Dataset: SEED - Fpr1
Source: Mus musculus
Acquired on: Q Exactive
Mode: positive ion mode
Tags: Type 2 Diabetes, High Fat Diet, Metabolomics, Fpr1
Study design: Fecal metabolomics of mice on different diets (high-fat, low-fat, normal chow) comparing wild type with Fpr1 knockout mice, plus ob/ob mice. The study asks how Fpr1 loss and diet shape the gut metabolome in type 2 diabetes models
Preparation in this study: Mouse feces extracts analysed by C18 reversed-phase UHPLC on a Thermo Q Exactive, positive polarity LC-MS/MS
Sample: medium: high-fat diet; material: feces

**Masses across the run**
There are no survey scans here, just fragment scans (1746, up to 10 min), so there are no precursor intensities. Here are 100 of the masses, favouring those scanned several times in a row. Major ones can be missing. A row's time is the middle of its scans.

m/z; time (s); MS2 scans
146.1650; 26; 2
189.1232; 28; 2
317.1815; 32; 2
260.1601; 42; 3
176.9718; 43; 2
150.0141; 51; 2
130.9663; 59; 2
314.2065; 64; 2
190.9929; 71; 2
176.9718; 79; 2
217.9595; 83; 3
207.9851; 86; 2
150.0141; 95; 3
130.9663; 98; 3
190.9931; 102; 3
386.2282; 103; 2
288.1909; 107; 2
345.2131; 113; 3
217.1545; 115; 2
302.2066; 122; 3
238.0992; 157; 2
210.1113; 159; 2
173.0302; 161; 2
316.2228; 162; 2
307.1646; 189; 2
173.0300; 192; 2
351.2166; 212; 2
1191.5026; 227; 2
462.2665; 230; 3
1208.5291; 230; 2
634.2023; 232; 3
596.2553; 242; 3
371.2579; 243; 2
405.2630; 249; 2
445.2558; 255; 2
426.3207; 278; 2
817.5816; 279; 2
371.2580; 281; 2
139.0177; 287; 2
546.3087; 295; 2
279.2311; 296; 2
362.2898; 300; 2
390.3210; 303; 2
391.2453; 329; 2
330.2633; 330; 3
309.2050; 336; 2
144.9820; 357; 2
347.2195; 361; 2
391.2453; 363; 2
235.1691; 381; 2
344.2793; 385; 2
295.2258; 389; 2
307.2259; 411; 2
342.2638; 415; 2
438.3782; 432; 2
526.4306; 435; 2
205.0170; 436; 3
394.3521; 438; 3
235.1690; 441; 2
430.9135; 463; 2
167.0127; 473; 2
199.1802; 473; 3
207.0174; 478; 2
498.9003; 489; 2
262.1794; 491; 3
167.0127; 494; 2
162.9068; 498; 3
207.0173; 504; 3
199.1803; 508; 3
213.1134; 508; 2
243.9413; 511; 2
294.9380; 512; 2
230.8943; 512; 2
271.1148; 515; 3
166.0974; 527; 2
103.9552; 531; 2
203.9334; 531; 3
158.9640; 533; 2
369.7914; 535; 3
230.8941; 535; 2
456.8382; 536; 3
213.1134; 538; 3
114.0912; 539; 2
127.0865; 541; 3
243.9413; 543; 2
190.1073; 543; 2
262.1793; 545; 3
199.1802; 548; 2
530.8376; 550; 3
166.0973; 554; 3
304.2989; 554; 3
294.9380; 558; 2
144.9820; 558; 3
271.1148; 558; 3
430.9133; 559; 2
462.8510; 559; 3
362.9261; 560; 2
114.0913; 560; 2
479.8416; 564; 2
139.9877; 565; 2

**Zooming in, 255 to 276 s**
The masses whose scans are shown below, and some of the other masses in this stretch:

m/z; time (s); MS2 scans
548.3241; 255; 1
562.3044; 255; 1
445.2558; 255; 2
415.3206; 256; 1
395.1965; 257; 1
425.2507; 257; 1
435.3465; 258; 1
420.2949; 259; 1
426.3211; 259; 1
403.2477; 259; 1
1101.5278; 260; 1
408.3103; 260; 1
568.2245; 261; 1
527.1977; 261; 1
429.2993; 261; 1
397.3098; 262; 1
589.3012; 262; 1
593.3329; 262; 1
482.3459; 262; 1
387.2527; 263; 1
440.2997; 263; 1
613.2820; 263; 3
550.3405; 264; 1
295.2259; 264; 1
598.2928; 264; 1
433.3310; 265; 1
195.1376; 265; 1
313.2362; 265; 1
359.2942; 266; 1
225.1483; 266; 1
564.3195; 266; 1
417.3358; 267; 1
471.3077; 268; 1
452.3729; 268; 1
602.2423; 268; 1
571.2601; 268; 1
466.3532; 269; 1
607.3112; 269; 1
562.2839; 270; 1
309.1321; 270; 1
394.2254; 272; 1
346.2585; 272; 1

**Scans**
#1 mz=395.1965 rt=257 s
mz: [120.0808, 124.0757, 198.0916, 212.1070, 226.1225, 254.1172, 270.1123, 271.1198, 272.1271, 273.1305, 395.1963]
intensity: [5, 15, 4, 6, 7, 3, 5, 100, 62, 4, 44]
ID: Tentative composition C23H27N2O4+.

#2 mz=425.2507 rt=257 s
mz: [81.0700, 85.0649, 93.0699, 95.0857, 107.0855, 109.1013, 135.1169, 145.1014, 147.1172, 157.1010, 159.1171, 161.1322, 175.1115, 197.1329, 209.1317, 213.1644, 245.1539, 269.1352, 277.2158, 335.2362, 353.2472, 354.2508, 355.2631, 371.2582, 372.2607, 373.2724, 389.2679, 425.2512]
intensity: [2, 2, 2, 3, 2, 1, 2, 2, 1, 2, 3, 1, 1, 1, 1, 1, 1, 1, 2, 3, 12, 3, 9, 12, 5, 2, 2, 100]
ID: Ion formula C21H38NaO7+; adduct and structure open. Another ion of the same compound would help confirm this.

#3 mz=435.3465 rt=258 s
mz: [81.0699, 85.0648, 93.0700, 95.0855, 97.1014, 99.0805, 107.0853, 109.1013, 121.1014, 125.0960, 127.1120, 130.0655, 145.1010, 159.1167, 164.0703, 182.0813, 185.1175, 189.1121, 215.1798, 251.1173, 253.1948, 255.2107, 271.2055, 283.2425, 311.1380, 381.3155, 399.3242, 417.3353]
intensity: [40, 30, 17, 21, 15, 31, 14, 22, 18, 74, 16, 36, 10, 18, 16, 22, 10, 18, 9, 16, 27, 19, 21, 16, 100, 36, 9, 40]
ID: Assigned ions: 417.3353 C27H45O3+, 381.3155 C27H41O+, 125.0960 C8H13O+, 99.0805 C6H11O+, 85.0648 C5H9O+, 81.0699 C6H9+. Ion formula C27H47O4+; adduct and structure open. Likely class: Steroids and steroid derivatives.

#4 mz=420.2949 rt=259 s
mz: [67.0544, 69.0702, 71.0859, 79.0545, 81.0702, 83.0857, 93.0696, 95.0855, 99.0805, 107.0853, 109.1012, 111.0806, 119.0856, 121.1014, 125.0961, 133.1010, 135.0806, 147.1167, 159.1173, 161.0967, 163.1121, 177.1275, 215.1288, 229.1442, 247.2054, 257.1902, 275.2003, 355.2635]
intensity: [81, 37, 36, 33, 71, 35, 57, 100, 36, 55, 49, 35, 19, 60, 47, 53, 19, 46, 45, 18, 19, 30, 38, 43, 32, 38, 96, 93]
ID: Ion C21H42NO7+, likely [M+NH4]+ of C21H38O7; structure open.

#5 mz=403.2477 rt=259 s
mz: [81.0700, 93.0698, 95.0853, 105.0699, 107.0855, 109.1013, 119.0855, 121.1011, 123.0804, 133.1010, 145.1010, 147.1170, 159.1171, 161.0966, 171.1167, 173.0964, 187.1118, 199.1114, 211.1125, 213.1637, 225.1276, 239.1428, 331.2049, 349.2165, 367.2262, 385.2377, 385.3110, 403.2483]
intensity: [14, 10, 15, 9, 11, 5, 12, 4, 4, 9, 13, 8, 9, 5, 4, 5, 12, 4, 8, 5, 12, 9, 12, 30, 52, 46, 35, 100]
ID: Peaks explained: 385.2377 C24H33O4+, 367.2262 C24H31O3+, 349.2165 C24H29O2+, 95.0853 C7H11+. Ion C24H35O5+, likely [M+H]+ of C24H34O5; structure open. Likely class: Steroids and steroid derivatives.

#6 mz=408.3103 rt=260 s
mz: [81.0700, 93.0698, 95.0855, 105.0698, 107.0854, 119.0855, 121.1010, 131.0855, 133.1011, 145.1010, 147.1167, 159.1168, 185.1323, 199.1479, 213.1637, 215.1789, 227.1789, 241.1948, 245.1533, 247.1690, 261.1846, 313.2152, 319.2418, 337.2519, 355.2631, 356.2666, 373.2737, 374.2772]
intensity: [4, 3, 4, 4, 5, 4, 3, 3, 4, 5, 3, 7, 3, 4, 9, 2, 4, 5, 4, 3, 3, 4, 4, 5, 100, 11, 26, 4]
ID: Tentatively 7alpha-hydroxy-3-oxo-5beta-cholan-24-oate, CC(CCC(=O)O)C1CCC2C3C(O)CC4CC(=O)CCC4(C)C3CCC12C or a related isomer (C24H38O4, [M+NH4]+).

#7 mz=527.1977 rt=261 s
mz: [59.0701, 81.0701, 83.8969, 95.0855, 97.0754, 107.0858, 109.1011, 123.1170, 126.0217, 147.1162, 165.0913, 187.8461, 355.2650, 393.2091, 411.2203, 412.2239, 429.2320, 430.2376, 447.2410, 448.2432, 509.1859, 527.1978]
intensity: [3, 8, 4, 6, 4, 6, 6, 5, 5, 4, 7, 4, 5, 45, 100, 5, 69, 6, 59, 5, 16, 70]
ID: Candidate ion formulas, none certain: C25H36ClN2O6S+ 0.09. Neutral losses: H2O to 509.1859, SO3 to 447.2410. Small ions: 165.0913 C10H13O2+, 109.1011 C8H13+, 107.0858 C8H11+, 95.0855 C7H11+, 81.0701 C6H9+.

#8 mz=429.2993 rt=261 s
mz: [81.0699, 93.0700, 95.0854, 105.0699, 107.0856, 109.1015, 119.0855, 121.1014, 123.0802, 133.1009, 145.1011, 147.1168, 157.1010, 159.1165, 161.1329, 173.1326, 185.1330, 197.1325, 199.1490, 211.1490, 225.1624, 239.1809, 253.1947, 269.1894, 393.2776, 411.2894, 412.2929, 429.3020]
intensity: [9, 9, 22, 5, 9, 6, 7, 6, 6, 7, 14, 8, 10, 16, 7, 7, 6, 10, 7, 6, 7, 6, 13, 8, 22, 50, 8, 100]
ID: Assigned ions: 411.2894 C27H39O3+, 393.2776 C27H37O2+, 159.1165 C12H15+, 95.0854 C7H11+. Level 3: related to the [M+H-2H2O]+ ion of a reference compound, CC(CCCC(C)C1CCC2C3C(O)CC4CC(O)C(O)CC4(C)C3CC(O)C12C)C(=O)O, with -H2 (-2.0157 Da). That gives C27H41O4+. The link is tentative.

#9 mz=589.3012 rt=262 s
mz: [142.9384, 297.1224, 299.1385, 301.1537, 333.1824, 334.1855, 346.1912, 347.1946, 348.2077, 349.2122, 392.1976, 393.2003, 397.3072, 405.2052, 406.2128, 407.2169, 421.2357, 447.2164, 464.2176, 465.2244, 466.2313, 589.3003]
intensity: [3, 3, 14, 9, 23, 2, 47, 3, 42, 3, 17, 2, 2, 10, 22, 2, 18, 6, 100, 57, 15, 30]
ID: Ion C33H41N4O6+, likely [M+H]+ of C33H40N4O6; structure open. Likely class: Tetrapyrroles and derivatives.
Possible structures for C33H40N4O6 [M+H]+ (probability):
CC=C1C(=CC2=NC(=Cc3[nH]c(CC4NC(=O)C(CC)=C4C)c(C)c3CCC(=O)O)C(CCC(=O)O)=C2C)NC(=O)C1C (in silico) 10%
none of these 90%

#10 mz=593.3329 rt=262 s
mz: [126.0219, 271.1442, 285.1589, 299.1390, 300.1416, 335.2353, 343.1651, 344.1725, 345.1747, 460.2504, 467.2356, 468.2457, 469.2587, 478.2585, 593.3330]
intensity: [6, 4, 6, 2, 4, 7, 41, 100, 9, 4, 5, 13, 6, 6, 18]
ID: Fragment formulas: 478.2585 C29H36NO5+, 343.1651 C19H23N2O4+. Ion C33H45N4O6+, likely [M+H]+ of C33H44N4O6; structure open. Likely class: Tetrapyrroles and derivatives.
Possible structures for C33H44N4O6 [M+H]+ (probability):
CCC1=C(C)C(Cc2[nH]c(C=C3N=C(CC4NC(=O)C(C)C4CC)C(C)=C3CCC(=O)O)c(CCC(=O)O)c2C)NC1=O (in silico) 16%
none of these 84%

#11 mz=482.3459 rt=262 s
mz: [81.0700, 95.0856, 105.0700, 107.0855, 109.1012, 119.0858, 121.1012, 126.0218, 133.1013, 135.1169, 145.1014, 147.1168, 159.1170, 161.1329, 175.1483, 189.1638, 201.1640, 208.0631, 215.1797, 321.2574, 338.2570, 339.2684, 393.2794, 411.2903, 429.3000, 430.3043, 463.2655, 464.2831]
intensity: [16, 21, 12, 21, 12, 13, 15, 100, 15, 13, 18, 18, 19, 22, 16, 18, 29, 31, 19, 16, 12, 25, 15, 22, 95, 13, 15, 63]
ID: Assigned product ions: 429.3000 C27H41O4+, 339.2684 C24H35O+, 201.1640 C15H21+. Ion C27H48NO6+, likely [M+NH4]+ of C27H44O6; structure open.

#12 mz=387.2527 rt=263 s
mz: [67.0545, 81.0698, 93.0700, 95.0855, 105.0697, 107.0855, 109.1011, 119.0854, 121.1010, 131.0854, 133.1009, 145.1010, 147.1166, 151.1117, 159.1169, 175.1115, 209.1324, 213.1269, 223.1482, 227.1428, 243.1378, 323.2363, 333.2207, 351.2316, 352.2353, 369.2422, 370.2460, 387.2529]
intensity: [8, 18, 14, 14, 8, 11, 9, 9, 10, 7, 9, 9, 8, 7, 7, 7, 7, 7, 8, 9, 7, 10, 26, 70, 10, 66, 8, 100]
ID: Assigned product ions: 369.2422 C24H33O3+, 351.2316 C24H31O2+, 333.2207 C24H29O+. Ion formula C24H35O4+; adduct and structure open. Likely class: Steroids and steroid derivatives.

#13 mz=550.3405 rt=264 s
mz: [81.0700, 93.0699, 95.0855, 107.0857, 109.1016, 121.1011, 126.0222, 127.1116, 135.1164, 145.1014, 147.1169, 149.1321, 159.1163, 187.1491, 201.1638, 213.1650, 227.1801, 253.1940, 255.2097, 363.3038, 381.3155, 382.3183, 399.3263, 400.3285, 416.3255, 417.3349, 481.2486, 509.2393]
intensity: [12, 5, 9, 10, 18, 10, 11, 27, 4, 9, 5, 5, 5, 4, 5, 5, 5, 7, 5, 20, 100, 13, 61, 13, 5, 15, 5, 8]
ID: Ion C27H52NO8S+, likely [M+NH4]+ of C27H48O8S; structure open.

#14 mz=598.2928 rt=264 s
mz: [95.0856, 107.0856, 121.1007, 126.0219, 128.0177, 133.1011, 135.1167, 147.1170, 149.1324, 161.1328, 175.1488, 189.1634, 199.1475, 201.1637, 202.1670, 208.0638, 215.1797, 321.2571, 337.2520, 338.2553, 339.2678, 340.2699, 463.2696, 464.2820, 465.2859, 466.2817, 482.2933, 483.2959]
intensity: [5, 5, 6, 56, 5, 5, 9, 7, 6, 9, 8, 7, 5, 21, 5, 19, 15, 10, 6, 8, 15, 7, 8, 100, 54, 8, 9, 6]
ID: Tentatively Taurochenodeoxycholic acid 3-sulfate, CC(CCC(=O)NCCS(=O)(=O)O)C1CCC2C3C(O)CC4CC(OS(=O)(=O)O)CCC4(C)C3CCC12C or a related isomer (C26H45NO9S2, [M+NH4]+). What was isolated is the M+1 isotope of that ion.

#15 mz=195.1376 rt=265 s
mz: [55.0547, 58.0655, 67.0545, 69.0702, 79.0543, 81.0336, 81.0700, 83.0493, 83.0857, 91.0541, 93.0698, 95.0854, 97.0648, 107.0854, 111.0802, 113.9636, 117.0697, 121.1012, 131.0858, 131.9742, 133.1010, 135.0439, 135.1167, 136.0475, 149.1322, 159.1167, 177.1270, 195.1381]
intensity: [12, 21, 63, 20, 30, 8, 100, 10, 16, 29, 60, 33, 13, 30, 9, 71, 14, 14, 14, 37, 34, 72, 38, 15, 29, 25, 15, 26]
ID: Ion formula C12H19O2+; adduct and structure open.

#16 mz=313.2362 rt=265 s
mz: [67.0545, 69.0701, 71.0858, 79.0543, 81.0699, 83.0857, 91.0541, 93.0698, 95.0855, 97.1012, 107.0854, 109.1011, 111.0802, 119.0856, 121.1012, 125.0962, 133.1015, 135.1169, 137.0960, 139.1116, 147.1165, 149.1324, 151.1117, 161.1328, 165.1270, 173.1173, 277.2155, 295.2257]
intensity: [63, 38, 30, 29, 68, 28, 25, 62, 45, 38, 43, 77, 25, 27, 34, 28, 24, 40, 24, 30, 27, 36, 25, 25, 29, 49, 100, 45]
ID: Level 3: related to FA 18:2;O, with +O (+15.9949 Da). That gives C18H32O4 ([M+H]+). Suggests an extra oxygen (hydroxylated or oxidized form). The scaffold is a hypothesis.

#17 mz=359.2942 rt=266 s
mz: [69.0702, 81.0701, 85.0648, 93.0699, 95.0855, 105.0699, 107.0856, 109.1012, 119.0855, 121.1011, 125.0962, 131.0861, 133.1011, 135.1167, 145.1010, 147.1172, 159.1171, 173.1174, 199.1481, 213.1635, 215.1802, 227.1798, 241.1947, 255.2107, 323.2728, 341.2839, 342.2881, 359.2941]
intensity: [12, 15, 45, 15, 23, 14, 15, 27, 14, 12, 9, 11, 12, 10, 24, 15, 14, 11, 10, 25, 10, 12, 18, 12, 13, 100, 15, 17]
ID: Ion formula C24H39O2+; adduct and structure open. Likely class: Steroids and steroid derivatives.

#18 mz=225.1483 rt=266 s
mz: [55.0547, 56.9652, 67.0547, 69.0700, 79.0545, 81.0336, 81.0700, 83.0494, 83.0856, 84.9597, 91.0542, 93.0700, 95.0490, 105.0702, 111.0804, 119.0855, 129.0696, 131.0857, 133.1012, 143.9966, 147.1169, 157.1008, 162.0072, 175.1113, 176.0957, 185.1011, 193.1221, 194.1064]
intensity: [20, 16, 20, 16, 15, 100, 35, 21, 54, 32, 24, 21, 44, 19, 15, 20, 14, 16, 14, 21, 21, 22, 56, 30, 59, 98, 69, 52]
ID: [M+H]+ of C13H20O3; best candidate, uncertain: methyl 8-(furan-2-yl)octanoate, COC(=O)CCCCCCCc1ccco1.
Possible structures for C13H20O3 [M+H]+ (probability):
methyl 8-(furan-2-yl)octanoate, COC(=O)CCCCCCCc1ccco1 51%
none of these 49%

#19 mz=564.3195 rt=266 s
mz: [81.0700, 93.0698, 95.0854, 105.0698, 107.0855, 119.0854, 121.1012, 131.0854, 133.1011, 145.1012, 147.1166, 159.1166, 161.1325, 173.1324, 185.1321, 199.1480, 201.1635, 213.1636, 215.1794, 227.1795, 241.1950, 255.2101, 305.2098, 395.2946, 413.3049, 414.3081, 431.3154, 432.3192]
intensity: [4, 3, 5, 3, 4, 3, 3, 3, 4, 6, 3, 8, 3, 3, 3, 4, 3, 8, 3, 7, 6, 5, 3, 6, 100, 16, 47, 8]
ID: Ion C27H50NO9S+, likely [M+NH4]+ of C27H46O9S; structure open.

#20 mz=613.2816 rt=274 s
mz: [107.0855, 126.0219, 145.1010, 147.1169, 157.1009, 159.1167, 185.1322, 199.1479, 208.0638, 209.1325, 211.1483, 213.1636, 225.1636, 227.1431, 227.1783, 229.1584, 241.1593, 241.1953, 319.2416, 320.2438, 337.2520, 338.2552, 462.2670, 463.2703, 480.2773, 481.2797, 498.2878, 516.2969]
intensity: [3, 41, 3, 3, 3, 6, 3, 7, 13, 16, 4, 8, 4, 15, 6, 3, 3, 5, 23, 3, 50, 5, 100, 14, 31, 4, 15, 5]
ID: Fragments: 227.1431 C16H19O+, 213.1636 C16H21+, 208.0638 C7H14NO4S+, 126.0219 C2H8NO3S+. Ion formula C26H49N2O10S2+; adduct and structure open. Likely class: Steroids and steroid derivatives.

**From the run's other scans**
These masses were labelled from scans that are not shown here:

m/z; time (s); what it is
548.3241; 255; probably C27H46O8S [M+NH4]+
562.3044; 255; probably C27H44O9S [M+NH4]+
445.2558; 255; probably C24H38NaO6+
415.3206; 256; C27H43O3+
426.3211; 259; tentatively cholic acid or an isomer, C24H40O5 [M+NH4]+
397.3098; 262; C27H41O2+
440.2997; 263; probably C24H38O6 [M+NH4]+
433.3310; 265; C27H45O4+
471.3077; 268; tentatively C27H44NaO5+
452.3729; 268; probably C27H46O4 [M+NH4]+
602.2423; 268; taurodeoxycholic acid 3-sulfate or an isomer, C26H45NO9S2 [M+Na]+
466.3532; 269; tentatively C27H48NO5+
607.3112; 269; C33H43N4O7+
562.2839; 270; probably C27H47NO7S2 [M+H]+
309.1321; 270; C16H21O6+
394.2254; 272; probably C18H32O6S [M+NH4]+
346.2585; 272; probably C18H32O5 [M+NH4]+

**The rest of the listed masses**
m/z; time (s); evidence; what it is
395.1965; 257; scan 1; tentatively C23H27N2O4+
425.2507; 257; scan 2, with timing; probably [M+Na]+ of the molecule that gives 420.2949 (C21H38O7)
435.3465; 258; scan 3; C27H47O4+
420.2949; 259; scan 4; probably C21H38O7 [M+NH4]+
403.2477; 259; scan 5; probably C24H34O5 [M+H]+
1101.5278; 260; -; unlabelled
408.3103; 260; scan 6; tentatively 7alpha-hydroxy-3-oxo-5beta-cholan-24-oate or an isomer, C24H38O4 [M+NH4]+
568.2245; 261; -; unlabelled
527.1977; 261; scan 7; unlabelled
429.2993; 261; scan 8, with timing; probably [M+H-2H2O]+ of the molecule that gives 482.3459 (C27H44O6)
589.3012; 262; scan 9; probably C33H40N4O6 [M+H]+
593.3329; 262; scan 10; probably C33H44N4O6 [M+H]+
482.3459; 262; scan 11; probably C27H44O6 [M+NH4]+
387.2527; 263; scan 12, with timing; probably [M+H-2H2O]+ of the molecule that gives 440.2997 (C24H38O6)
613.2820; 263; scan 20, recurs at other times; C26H49N2O10S2+ (perhaps background, or a peak's tail)
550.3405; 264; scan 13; probably C27H48O8S [M+NH4]+
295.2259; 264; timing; probably [M+H-H2O]+ of the molecule that gives 313.2362 (C18H32O4)
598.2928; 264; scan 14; perhaps an isotope peak of C26H49N2O9S2+
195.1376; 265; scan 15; C12H19O2+
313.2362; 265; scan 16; probably C18H32O4 [M+H]+
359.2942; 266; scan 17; C24H39O2+
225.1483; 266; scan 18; tentatively methyl 8-(furan-2-yl)octanoate, C13H20O3 [M+H]+
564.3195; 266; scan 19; probably C27H46O9S [M+NH4]+
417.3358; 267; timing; probably [M+H-H2O]+ of the molecule that gives 452.3729 (C27H46O4)
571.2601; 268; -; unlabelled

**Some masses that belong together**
- At 259 s, 2 masses probably come from one molecule, C21H38O7: 420.2949 [M+NH4]+ and 425.2507 [M+Na]+.
- At 262 s, 2 masses probably come from one molecule, C27H44O6: 482.3459 [M+NH4]+ and 429.2993 [M+H-2H2O]+.
- At 263 s, 2 masses probably come from one molecule, C24H38O6: 440.2997 [M+NH4]+ and 387.2527 [M+H-2H2O]+.
- At 265 s, 2 masses probably come from one molecule, C18H32O4: 313.2362 [M+H]+ and 295.2259 [M+H-H2O]+.
- At 268 s, 2 masses probably come from one molecule, C27H46O4: 452.3729 [M+NH4]+ and 417.3358 [M+H-H2O]+.